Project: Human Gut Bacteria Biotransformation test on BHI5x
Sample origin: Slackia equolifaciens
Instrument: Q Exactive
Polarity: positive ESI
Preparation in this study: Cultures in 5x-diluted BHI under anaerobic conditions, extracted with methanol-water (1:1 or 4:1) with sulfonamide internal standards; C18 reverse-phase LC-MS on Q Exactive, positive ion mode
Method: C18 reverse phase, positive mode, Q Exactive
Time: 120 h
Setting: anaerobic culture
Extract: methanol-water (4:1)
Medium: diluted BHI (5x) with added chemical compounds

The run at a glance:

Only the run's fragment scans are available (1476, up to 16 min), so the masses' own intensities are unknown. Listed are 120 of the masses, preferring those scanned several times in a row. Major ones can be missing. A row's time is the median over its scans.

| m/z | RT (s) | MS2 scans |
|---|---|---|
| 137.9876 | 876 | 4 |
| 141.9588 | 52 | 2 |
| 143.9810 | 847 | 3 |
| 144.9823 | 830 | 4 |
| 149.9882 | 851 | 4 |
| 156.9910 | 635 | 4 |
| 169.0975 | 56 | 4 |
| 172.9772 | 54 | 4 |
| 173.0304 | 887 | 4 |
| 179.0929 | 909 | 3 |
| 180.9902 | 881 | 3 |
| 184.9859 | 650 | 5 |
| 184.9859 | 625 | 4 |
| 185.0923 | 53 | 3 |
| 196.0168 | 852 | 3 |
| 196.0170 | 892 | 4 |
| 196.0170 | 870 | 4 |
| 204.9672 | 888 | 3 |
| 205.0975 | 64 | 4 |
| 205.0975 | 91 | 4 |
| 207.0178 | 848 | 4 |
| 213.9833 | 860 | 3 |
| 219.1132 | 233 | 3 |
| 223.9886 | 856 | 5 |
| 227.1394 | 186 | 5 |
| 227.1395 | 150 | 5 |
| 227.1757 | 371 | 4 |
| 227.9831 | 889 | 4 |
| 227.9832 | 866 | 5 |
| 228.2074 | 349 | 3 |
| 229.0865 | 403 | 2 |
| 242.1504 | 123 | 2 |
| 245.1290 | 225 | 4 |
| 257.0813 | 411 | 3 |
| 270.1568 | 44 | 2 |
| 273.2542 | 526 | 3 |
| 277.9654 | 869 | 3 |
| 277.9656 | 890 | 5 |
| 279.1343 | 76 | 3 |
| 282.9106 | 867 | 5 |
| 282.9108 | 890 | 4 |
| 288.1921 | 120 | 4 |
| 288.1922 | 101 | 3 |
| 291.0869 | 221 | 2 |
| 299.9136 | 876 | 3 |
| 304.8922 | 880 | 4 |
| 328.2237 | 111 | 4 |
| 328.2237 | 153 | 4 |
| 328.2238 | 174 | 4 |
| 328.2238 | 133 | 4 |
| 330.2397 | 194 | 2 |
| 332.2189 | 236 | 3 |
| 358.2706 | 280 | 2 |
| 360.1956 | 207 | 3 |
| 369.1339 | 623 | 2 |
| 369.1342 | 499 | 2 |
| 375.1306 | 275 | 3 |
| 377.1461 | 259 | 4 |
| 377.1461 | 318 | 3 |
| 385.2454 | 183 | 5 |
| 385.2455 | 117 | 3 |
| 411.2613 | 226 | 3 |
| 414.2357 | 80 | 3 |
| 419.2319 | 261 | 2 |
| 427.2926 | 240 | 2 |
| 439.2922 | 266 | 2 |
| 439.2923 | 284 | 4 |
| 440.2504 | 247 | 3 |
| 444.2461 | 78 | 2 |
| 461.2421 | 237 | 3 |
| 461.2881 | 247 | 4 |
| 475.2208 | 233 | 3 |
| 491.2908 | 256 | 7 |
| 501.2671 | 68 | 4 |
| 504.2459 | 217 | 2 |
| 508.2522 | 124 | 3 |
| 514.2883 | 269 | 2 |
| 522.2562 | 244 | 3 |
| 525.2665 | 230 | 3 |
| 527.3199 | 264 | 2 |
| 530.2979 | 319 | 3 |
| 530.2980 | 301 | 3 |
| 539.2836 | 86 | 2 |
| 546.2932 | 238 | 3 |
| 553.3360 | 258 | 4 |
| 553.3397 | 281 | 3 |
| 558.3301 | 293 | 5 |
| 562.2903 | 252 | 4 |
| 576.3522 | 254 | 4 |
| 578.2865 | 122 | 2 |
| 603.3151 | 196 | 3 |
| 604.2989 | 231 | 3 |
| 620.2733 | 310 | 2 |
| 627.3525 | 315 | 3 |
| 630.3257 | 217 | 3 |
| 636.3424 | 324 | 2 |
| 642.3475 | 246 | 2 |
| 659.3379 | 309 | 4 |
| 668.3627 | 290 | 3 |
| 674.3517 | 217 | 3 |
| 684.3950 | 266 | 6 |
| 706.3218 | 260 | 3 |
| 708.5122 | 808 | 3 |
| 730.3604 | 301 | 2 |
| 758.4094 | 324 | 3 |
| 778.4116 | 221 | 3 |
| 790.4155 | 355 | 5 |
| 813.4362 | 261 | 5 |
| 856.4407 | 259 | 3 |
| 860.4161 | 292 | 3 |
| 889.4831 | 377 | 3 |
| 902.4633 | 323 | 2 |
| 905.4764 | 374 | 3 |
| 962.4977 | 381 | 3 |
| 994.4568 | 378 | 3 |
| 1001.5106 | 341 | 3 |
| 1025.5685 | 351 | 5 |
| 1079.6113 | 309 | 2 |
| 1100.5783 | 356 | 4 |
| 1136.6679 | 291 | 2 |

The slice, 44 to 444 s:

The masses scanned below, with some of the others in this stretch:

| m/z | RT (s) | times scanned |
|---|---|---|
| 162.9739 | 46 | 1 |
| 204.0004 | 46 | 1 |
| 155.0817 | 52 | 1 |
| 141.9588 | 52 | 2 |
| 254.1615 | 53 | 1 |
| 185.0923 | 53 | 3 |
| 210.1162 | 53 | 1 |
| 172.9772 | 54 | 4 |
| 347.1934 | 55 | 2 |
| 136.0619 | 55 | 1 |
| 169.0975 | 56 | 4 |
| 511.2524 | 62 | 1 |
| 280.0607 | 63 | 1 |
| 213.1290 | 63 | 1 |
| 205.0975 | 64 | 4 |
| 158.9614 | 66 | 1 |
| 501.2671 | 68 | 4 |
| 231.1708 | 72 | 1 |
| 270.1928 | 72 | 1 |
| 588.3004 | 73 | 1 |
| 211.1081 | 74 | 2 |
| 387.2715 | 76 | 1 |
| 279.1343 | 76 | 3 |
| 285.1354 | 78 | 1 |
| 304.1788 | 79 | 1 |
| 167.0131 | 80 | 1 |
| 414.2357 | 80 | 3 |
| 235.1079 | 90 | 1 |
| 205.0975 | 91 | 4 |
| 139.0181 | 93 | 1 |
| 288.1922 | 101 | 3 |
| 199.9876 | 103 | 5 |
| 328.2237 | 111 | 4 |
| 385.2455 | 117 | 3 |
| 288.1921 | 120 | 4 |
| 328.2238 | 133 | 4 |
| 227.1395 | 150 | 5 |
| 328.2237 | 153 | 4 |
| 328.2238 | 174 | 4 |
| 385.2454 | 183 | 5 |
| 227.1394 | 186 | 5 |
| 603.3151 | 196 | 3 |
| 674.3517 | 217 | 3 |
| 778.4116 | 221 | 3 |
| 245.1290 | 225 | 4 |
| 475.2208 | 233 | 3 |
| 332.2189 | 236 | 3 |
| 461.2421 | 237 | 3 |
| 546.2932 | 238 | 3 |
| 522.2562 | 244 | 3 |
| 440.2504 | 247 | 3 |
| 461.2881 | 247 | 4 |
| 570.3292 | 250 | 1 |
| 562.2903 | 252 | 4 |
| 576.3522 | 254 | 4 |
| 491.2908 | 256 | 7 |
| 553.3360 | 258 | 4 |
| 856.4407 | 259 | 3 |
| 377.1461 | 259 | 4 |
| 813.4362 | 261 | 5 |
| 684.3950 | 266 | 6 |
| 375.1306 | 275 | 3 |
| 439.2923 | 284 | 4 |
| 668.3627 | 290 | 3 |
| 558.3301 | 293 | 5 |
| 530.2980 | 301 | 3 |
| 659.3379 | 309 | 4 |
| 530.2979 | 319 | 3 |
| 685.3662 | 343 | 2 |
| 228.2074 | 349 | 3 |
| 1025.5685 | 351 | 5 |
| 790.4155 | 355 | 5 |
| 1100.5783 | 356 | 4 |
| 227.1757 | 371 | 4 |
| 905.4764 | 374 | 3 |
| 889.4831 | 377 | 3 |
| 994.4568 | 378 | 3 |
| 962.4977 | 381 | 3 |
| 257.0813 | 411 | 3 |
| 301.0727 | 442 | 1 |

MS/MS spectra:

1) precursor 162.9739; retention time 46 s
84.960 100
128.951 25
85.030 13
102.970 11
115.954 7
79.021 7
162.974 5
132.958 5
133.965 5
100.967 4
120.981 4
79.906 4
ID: Likely inorganic or metal-containing ion.

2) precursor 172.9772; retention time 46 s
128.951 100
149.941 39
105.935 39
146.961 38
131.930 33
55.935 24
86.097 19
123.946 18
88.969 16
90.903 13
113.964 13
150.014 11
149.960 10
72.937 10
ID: Likely inorganic or metal-containing ion.

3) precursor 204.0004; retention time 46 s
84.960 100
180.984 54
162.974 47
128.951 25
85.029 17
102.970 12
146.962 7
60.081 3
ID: Likely inorganic or metal-containing ion.

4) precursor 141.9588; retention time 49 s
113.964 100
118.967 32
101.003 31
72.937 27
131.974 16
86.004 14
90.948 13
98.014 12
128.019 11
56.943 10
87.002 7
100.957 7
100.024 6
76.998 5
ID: Reads as iron adduct ion (FeC3H4NO2+).

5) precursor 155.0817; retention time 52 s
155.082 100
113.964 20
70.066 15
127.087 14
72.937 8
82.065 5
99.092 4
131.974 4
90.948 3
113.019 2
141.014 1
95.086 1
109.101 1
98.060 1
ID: The ion is C7H11N2O2+.
Fragment ions:
70.066: C4H8N+ (C3H3NO2 lost)
82.065: C5H8N+ (C2H3NO2 lost)
99.092: C5H11N2+ (C2O2 lost)
127.087: C6H11N2O+ (CO lost)
155.082: precursor

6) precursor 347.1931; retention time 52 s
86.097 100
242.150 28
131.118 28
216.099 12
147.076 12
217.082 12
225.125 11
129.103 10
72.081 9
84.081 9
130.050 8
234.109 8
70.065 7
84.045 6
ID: Tentatively Ile-Gln-Ser, CCC(C)C(N)C(=O)NC(CCC(N)=O)C(=O)NC(CO)C(=O)O or a related isomer (C14H26N4O6, [M+H]+).
Fragment ions:
70.065: C4H8N+
72.081: C4H10N+
84.045: C4H6NO+
84.081: C5H10N+
86.097: C5H12N+
129.103: C6H13N2O+
130.050: C5H8NO3+
131.118: C6H15N2O+
147.076: C5H11N2O3+
216.099: C8H14N3O4+
217.082: C8H13N2O5+
234.109: C8H16N3O5+
242.150: C11H20N3O3+
Candidates for C14H26N4O6 [M+H]+, with the chance of each:
Ile-Gln-Ser, CCC(C)C(N)C(=O)NC(CCC(N)=O)C(=O)NC(CO)C(=O)O (0.20)
Leu-Gln-Ser, CC(C)CC(N)C(=O)NC(CCC(N)=O)C(=O)NC(CO)C(=O)O (0.12)
not listed (0.68)

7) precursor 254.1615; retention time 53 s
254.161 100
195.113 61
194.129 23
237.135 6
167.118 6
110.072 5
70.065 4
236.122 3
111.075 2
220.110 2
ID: Tentatively Verpacamide A, NC(N)=NCCCC1NC(=O)C2CCCN2C1=O or a related isomer (C11H19N5O2, [M+H]+). Class: Carboxylic acids and derivatives.
Fragment ions:
70.065: C4H8N+
110.072: C5H8N3+
167.118: C9H15N2O+ (C2H5N3O lost)
194.129: C10H16N3O+ (CH4N2O lost)
195.113: C10H15N2O2+ (CH5N3 lost)
237.135: C11H17N4O2+ (NH3 lost)
254.161: precursor

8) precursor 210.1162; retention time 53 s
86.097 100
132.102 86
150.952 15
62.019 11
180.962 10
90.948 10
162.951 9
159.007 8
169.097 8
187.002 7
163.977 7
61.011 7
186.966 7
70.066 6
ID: Candidate ion formulas, none certain: C8H20NO3S+, score 0.59. If C8H20NO3S+: fragment formulas: 132.102 C6H14NO2+, 86.097 C5H12N+, 70.066 C4H8N+, 61.011 C2H5S+.

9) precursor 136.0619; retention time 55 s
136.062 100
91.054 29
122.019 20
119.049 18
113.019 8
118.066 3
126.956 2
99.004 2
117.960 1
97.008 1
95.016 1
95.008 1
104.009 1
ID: The ion is C5H6N5+.

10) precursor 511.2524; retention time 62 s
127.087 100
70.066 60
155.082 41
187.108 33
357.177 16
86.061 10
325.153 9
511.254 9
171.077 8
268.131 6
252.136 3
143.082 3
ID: Tentatively CC(NC(=O)C1CCCN1C(=O)CNC(=O)C1CC(O)CN1C(=O)C1CCCN1C(=O)CN)C(=O)O or a related isomer (C22H34N6O8, [M+H]+).
Fragment ions:
70.066: C4H8N+
86.061: C4H8NO+
127.087: C6H11N2O+
155.082: C7H11N2O2+
171.077: C7H11N2O3+
187.108: C8H15N2O3+
357.177: C15H25N4O6+
511.254: precursor

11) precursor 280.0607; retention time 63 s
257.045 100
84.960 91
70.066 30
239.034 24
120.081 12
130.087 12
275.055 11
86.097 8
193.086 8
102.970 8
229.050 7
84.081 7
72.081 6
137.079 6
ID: By mass alone: 130.087 C6H12NO2+, 86.097 C5H12N+, 84.081 C5H10N+, 72.081 C4H10N+, 70.066 C4H8N+. Possible markers: 70.066 (proline immonium).

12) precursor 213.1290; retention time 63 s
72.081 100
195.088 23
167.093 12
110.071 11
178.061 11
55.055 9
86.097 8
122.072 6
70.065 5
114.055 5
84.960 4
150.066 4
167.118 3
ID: Not annotated.

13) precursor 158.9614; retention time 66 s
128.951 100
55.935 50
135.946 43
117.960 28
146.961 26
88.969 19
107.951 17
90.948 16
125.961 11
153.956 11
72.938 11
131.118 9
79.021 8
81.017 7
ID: Likely salt cluster ion.

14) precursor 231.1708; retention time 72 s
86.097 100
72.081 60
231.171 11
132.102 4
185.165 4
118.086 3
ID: Tentatively ValylIsoleucine, CCC(C)C(NC(=O)C(N)C(C)C)C(=O)O or a related isomer (C11H22N2O3, [M+H]+).
Fragment ions:
72.081: C4H10N+
86.097: C5H12N+
132.102: C6H14NO2+ (C5H9NO lost)
185.165: C10H21N2O+ (CH2O2 lost)
231.171: precursor

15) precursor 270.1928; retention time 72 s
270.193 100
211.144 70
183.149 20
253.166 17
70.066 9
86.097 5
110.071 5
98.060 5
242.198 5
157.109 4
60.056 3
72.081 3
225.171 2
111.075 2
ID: Tentatively cyclo(L-Leu-Arg), CC(C)CC1NC(=O)C(CCCNC(=N)N)NC1=O or a related isomer (C12H23N5O2, [M+H]+).
Fragment ions:
70.066: C4H8N+
86.097: C5H12N+
98.060: C5H8NO+
110.071: C5H8N3+
157.109: C6H13N4O+
183.149: C10H19N2O+ (C2H5N3O lost)
211.144: C11H19N2O2+ (CH5N3 lost)
242.198: C11H24N5O+ (CO lost)
253.166: C12H21N4O2+ (NH3 lost)
270.193: precursor
Candidates for C12H23N5O2 [M+H]+, with the chance of each:
cyclo(L-Leu-Arg), CC(C)CC1NC(=O)C(CCCNC(=N)N)NC1=O (0.44)
CCC(C)C1NC(=O)C(CCCNC(=N)N)NC1=O (in silico) (0.07)
not listed (0.49)

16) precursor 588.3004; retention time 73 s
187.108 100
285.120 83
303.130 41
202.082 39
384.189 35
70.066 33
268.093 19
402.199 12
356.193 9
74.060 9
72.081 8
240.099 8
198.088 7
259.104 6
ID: Likely formula C24H41N7O10 ([M+H]+, ion C24H42N7O10+). This scan alone may not settle the call.
Fragment ions:
70.066: C4H8N+
72.081: C4H10N+
74.060: C3H8NO+
187.108: C8H15N2O3+
198.088: C8H12N3O3+
202.082: C7H12N3O4+
240.099: C10H14N3O4+
259.104: C9H15N4O5+
268.093: C11H14N3O5+
285.120: C11H17N4O5+
303.130: C11H19N4O6+
356.193: C15H26N5O5+
384.189: C16H26N5O6+
402.199: C16H28N5O7+

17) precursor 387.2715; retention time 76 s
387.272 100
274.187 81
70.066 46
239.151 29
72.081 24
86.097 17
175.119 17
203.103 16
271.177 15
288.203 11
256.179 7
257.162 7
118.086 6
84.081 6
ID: Likely formula C17H34N6O4 ([M+H]+, ion C17H35N6O4+).
Fragment ions:
70.066: C4H8N+
72.081: C4H10N+
84.081: C5H10N+
86.097: C5H12N+
118.086: C5H12NO2+
175.119: C6H15N4O2+
203.103: C8H15N2O4+
239.151: C11H19N4O2+
271.177: C12H23N4O3+
274.187: C11H24N5O3+
288.203: C12H26N5O3+ (C5H9NO lost)
387.272: precursor
Candidates for C17H34N6O4 [M+H]+, with the chance of each:
Val-Arg-Ile, CCC(C)C(NC(=O)C(CCCN=C(N)N)NC(=O)C(N)C(C)C)C(=O)O (0.11)
Val-Arg-Leu, CC(C)CC(NC(=O)C(CCCN=C(N)N)NC(=O)C(N)C(C)C)C(=O)O (0.06)
not listed (0.83)

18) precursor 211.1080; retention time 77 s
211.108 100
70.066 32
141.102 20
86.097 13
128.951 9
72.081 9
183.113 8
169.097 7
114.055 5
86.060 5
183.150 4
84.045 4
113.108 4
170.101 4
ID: Tentatively Cyclic-Pro-hyp, O=C1C2CC(O)CN2C(=O)C2CCCN12 or a related isomer (C10H14N2O3, [M+H]+). Class: Carboxylic acids and derivatives.
Fragment ions:
70.066: C4H8N+
72.081: C4H10N+
84.045: C4H6NO+
86.060: C4H8NO+
86.097: C5H12N+
113.108: C6H13N2+ (C4H2O3 lost)
114.055: C5H8NO2+ (C5H7NO lost)
141.102: C7H13N2O+ (C3H2O2 lost)
169.097: C8H13N2O2+ (C2H2O lost)
183.113: C9H15N2O2+ (CO lost)
211.108: precursor

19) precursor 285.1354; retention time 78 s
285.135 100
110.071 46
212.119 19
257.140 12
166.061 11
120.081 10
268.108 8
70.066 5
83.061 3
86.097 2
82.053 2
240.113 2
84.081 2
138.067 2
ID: Likely CYCLO(-HIS-PHE), O=C1NC(Cc2cnc[nH]2)C(=O)NC1Cc1ccccc1 or a close isomer (C15H16N4O2, [M+H]+).
Fragment ions:
70.066: C4H8N+
83.061: C4H7N2+
84.081: C5H10N+
86.097: C5H12N+
110.071: C5H8N3+
120.081: C8H10N+
166.061: C7H8N3O2+
212.119: C13H14N3+ (C2H3NO2 lost)
240.113: C14H14N3O+ (CH3NO lost)
257.140: C14H17N4O+ (CO lost)
268.108: C15H14N3O2+ (NH3 lost)
285.135: precursor

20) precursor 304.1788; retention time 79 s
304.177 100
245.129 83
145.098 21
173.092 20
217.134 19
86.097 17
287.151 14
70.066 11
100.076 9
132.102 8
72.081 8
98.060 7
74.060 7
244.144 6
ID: Best ion formula, uncertain: C15H22N5O2+.
Fragment ions:
70.066: C4H8N+
72.081: C4H10N+
74.060: C3H8NO+
86.097: C5H12N+
98.060: C5H8NO+
100.076: C5H10NO+
132.102: C6H14NO2+
145.098: C6H13N2O2+
217.134: C13H17N2O+ (C2H5N3O lost)
244.144: C14H18N3O+ (CH4N2O lost)
245.129: C14H17N2O2+ (CH5N3 lost)
287.151: C15H19N4O2+ (NH3 lost)
304.177: precursor
Candidates for C15H21N5O2 [M+H]+, with the chance of each:
N=C(N)NCCCC1NC(=O)C(Cc2ccccc2)NC1=O (0.17)
not listed (0.83)

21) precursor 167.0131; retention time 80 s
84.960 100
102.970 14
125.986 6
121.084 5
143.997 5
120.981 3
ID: Likely inorganic or metal-containing ion.

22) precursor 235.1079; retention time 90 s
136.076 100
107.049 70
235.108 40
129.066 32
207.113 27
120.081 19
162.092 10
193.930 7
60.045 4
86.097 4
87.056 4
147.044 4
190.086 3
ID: Tentatively cyclo(L-Tyr-Ala), CC1NC(=O)C(Cc2ccc(O)cc2)NC1=O or a related isomer (C12H14N2O3, [M+H]+).
Fragment ions:
60.045: C2H6NO+
107.049: C7H7O+
120.081: C8H10N+
129.066: C5H9N2O2+
136.076: C8H10NO+ (C4H5NO2 lost)
162.092: C10H12NO+ (C2H3NO2 lost)
207.113: C11H15N2O2+ (CO lost)
235.108: precursor

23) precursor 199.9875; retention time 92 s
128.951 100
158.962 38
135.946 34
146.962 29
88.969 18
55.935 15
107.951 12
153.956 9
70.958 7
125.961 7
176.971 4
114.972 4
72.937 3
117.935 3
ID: Likely inorganic or metal-containing ion.

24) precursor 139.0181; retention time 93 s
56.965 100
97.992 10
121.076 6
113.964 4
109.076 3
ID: Reads as calcium adduct ion (CaC4H7N2O+). This scan alone may not settle the call.

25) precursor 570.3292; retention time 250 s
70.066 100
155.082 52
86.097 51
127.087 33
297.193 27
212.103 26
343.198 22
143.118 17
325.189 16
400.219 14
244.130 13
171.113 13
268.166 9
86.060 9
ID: Likely Cyclo(Tyr-Leu), CC(C)CC1NC(=O)C(Cc2ccc(O)cc2)NC1=O or a close isomer (C15H20N2O3, [2M+NH4]+). This ion alone may not settle the call.
Fragment ions:
70.066: C4H8N+
86.060: C4H8NO+
86.097: C5H12N+
127.087: C6H11N2O+
143.118: C7H15N2O+
155.082: C7H11N2O2+
171.113: C8H15N2O2+
212.103: C9H14N3O3+
244.130: C10H18N3O4+
268.166: C13H22N3O3+
297.193: C14H25N4O3+
325.189: C17H27NO5+•
343.198: C15H27N4O5+
400.219: C17H30N5O6+

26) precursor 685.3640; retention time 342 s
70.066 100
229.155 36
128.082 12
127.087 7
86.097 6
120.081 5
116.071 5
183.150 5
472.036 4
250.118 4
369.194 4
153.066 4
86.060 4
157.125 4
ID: By mass alone: 128.082 C5H10N3O+, 127.087 C6H11N2O+, 86.097 C5H12N+, 70.066 C4H8N+. Possible markers: 70.066 (proline immonium).

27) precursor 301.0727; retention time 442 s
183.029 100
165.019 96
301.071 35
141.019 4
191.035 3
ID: Candidate ion formulas, none certain: C11H18NaO6S+, score 0.08.

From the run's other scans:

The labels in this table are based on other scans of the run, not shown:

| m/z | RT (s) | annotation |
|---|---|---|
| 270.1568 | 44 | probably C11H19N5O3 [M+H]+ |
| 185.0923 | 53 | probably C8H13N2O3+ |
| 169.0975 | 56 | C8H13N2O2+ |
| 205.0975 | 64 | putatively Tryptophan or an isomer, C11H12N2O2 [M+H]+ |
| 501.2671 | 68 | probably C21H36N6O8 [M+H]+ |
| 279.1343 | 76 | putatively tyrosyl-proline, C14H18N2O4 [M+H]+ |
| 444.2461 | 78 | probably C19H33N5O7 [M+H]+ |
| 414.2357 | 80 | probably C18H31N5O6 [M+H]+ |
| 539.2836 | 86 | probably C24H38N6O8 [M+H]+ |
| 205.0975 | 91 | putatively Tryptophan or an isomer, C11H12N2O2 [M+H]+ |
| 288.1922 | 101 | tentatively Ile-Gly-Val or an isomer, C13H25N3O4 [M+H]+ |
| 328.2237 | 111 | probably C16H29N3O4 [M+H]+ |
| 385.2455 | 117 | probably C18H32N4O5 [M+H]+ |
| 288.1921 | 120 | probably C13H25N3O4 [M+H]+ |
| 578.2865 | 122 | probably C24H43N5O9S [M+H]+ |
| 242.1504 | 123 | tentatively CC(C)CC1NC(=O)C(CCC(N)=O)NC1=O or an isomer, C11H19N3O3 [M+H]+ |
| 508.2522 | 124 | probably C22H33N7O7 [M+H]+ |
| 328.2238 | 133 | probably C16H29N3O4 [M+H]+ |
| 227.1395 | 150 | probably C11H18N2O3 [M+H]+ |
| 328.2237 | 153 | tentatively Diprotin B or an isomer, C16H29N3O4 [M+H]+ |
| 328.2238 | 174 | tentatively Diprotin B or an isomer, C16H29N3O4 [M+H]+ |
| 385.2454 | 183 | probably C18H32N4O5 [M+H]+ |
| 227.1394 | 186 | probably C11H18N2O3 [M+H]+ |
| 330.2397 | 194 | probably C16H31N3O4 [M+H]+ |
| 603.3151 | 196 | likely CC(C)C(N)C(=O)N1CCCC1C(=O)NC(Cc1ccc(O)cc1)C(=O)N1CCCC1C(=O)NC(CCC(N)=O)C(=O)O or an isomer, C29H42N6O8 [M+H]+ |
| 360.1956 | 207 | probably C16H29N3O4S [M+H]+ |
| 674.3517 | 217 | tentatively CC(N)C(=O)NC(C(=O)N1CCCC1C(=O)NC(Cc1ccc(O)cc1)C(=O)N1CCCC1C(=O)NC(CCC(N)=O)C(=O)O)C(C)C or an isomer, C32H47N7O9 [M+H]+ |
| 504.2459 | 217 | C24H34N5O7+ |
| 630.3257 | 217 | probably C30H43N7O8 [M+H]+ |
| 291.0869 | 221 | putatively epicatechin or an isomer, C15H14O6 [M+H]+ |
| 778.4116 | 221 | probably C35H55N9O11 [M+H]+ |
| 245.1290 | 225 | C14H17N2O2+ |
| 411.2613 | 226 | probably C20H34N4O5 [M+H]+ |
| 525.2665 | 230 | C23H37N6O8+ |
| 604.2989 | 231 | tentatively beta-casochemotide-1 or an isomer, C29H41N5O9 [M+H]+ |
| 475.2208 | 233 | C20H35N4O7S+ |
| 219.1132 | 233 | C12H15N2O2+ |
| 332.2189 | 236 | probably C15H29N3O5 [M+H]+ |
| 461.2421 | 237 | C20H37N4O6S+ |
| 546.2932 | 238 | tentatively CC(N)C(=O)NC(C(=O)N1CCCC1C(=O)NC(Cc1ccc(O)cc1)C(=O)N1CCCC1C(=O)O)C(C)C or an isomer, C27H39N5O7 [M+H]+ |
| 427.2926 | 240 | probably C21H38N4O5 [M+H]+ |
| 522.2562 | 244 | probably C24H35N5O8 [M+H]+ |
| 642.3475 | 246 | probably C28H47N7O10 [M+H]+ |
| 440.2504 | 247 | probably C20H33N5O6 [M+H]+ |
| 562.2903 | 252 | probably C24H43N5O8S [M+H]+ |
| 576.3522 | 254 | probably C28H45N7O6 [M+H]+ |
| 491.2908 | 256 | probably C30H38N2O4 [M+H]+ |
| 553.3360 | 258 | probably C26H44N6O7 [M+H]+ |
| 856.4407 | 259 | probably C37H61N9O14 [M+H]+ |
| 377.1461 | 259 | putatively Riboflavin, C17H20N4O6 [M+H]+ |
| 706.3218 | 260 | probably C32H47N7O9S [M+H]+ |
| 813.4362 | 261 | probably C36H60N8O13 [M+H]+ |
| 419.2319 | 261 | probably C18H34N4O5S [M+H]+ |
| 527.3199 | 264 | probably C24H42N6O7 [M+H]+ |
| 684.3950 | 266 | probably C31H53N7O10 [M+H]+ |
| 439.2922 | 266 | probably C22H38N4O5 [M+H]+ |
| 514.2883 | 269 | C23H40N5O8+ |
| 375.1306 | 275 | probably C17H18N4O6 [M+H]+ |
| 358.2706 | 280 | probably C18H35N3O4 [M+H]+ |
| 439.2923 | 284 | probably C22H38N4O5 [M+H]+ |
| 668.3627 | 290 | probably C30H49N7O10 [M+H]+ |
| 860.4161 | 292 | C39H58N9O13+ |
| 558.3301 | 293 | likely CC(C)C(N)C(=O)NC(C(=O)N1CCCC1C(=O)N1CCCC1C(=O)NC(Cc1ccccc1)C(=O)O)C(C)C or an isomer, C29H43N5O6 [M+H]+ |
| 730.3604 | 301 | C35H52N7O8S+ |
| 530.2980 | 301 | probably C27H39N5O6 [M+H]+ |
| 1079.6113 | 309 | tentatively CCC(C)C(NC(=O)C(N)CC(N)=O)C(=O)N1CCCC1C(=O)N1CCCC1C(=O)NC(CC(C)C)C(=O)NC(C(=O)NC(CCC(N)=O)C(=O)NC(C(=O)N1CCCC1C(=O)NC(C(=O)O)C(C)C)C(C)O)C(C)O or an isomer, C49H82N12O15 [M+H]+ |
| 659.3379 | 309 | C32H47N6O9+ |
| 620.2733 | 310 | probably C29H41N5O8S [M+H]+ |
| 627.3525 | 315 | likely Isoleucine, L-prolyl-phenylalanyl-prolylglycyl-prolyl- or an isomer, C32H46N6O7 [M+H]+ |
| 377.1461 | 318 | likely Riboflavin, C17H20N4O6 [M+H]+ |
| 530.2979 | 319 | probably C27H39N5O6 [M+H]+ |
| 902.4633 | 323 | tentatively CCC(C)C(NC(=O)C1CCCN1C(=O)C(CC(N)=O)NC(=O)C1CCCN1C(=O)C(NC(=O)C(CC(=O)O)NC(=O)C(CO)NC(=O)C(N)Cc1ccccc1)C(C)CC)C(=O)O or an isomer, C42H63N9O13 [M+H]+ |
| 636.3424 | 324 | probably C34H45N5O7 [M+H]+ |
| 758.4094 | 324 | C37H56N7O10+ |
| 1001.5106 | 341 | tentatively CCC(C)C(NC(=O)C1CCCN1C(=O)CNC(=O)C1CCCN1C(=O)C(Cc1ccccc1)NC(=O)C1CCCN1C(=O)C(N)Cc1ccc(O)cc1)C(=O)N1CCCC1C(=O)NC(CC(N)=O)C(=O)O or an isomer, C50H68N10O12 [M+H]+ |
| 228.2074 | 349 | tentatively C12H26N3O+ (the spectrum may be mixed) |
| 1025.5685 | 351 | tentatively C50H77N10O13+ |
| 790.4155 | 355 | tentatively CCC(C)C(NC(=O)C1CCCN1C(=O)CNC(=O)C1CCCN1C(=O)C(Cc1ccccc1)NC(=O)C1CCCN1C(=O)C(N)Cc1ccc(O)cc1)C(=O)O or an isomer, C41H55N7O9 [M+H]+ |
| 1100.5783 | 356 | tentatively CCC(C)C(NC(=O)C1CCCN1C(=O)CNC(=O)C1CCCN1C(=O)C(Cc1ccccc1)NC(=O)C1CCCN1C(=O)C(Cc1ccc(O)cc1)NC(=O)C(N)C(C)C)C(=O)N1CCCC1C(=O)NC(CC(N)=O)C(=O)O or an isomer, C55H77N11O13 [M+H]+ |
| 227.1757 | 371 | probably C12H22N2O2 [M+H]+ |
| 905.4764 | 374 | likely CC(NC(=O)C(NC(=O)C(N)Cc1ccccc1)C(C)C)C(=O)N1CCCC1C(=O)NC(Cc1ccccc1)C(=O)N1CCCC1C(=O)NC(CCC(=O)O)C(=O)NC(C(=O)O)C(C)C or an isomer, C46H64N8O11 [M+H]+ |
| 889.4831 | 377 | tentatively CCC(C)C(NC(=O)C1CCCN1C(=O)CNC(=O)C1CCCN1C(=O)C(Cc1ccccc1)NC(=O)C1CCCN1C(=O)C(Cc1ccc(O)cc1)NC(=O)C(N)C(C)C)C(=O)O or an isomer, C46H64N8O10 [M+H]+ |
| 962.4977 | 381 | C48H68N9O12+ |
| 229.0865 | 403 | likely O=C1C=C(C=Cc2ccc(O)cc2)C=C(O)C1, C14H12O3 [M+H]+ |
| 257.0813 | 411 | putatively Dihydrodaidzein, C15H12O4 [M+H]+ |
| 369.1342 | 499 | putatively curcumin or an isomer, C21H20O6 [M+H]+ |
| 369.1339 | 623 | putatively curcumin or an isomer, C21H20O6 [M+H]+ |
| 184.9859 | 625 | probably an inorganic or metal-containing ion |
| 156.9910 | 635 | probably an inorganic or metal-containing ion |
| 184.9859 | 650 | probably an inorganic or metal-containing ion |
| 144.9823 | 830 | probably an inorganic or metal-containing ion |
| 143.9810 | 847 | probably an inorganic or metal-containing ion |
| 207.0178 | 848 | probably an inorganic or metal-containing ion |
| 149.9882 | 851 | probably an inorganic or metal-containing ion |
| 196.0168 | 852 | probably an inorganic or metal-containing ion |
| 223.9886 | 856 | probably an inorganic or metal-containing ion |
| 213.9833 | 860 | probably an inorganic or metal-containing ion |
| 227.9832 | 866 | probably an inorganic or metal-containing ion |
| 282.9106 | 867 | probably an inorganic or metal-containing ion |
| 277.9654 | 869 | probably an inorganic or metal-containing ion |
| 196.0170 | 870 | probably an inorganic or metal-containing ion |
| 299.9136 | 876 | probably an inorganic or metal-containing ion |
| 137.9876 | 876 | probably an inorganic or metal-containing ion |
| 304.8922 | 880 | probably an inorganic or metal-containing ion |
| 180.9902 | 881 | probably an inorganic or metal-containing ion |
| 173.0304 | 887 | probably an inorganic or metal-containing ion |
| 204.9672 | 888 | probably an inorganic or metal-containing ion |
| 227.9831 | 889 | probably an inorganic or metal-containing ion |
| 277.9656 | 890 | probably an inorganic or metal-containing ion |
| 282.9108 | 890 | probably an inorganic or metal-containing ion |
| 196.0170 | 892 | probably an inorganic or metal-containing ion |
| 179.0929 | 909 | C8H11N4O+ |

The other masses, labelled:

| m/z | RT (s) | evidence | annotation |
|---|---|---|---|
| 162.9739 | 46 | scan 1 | probably an inorganic or metal-containing ion |
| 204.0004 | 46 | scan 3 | probably an inorganic or metal-containing ion |
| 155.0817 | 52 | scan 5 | C7H11N2O2+ |
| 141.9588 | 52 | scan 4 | probably an iron adduct ion |
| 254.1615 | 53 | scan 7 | tentatively Verpacamide A or an isomer, C11H19N5O2 [M+H]+ |
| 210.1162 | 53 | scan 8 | unlabelled |
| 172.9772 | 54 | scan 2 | probably an inorganic or metal-containing ion |
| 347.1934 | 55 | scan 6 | tentatively Ile-Gln-Ser or an isomer, C14H26N4O6 [M+H]+ |
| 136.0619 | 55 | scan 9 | probably C5H6N5+ |
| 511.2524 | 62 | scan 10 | tentatively CC(NC(=O)C1CCCN1C(=O)CNC(=O)C1CC(O)CN1C(=O)C1CCCN1C(=O)CN)C(=O)O or an isomer, C22H34N6O8 [M+H]+ |
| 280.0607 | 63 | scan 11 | unlabelled |
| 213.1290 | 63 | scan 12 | unlabelled |
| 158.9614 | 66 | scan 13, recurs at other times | probably a salt cluster ion (perhaps background, or a peak's tail) |
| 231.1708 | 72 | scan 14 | tentatively ValylIsoleucine or an isomer, C11H22N2O3 [M+H]+ |
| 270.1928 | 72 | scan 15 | tentatively cyclo(L-Leu-Arg) or an isomer, C12H23N5O2 [M+H]+ |
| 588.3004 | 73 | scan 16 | probably C24H41N7O10 [M+H]+ |
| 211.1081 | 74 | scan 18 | tentatively Cyclic-Pro-hyp or an isomer, C10H14N2O3 [M+H]+ |
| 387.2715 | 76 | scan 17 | probably C17H34N6O4 [M+H]+ |
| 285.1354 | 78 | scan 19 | likely CYCLO(-HIS-PHE) or an isomer, C15H16N4O2 [M+H]+ |
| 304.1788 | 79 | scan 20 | tentatively C15H22N5O2+ |
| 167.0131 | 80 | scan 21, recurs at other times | probably an inorganic or metal-containing ion (perhaps background, or a peak's tail) |
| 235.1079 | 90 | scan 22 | tentatively cyclo(L-Tyr-Ala) or an isomer, C12H14N2O3 [M+H]+ |
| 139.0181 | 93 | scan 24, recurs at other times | probably a calcium adduct ion (perhaps background, or a peak's tail) |
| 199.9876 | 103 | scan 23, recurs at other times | probably an inorganic or metal-containing ion (perhaps background, or a peak's tail) |
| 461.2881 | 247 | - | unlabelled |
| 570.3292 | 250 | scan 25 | likely Cyclo(Tyr-Leu) or an isomer, C15H20N2O3 [2M+NH4]+ |
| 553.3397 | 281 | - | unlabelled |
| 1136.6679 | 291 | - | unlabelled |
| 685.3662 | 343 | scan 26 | unlabelled |
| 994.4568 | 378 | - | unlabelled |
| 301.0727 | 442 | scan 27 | unlabelled |
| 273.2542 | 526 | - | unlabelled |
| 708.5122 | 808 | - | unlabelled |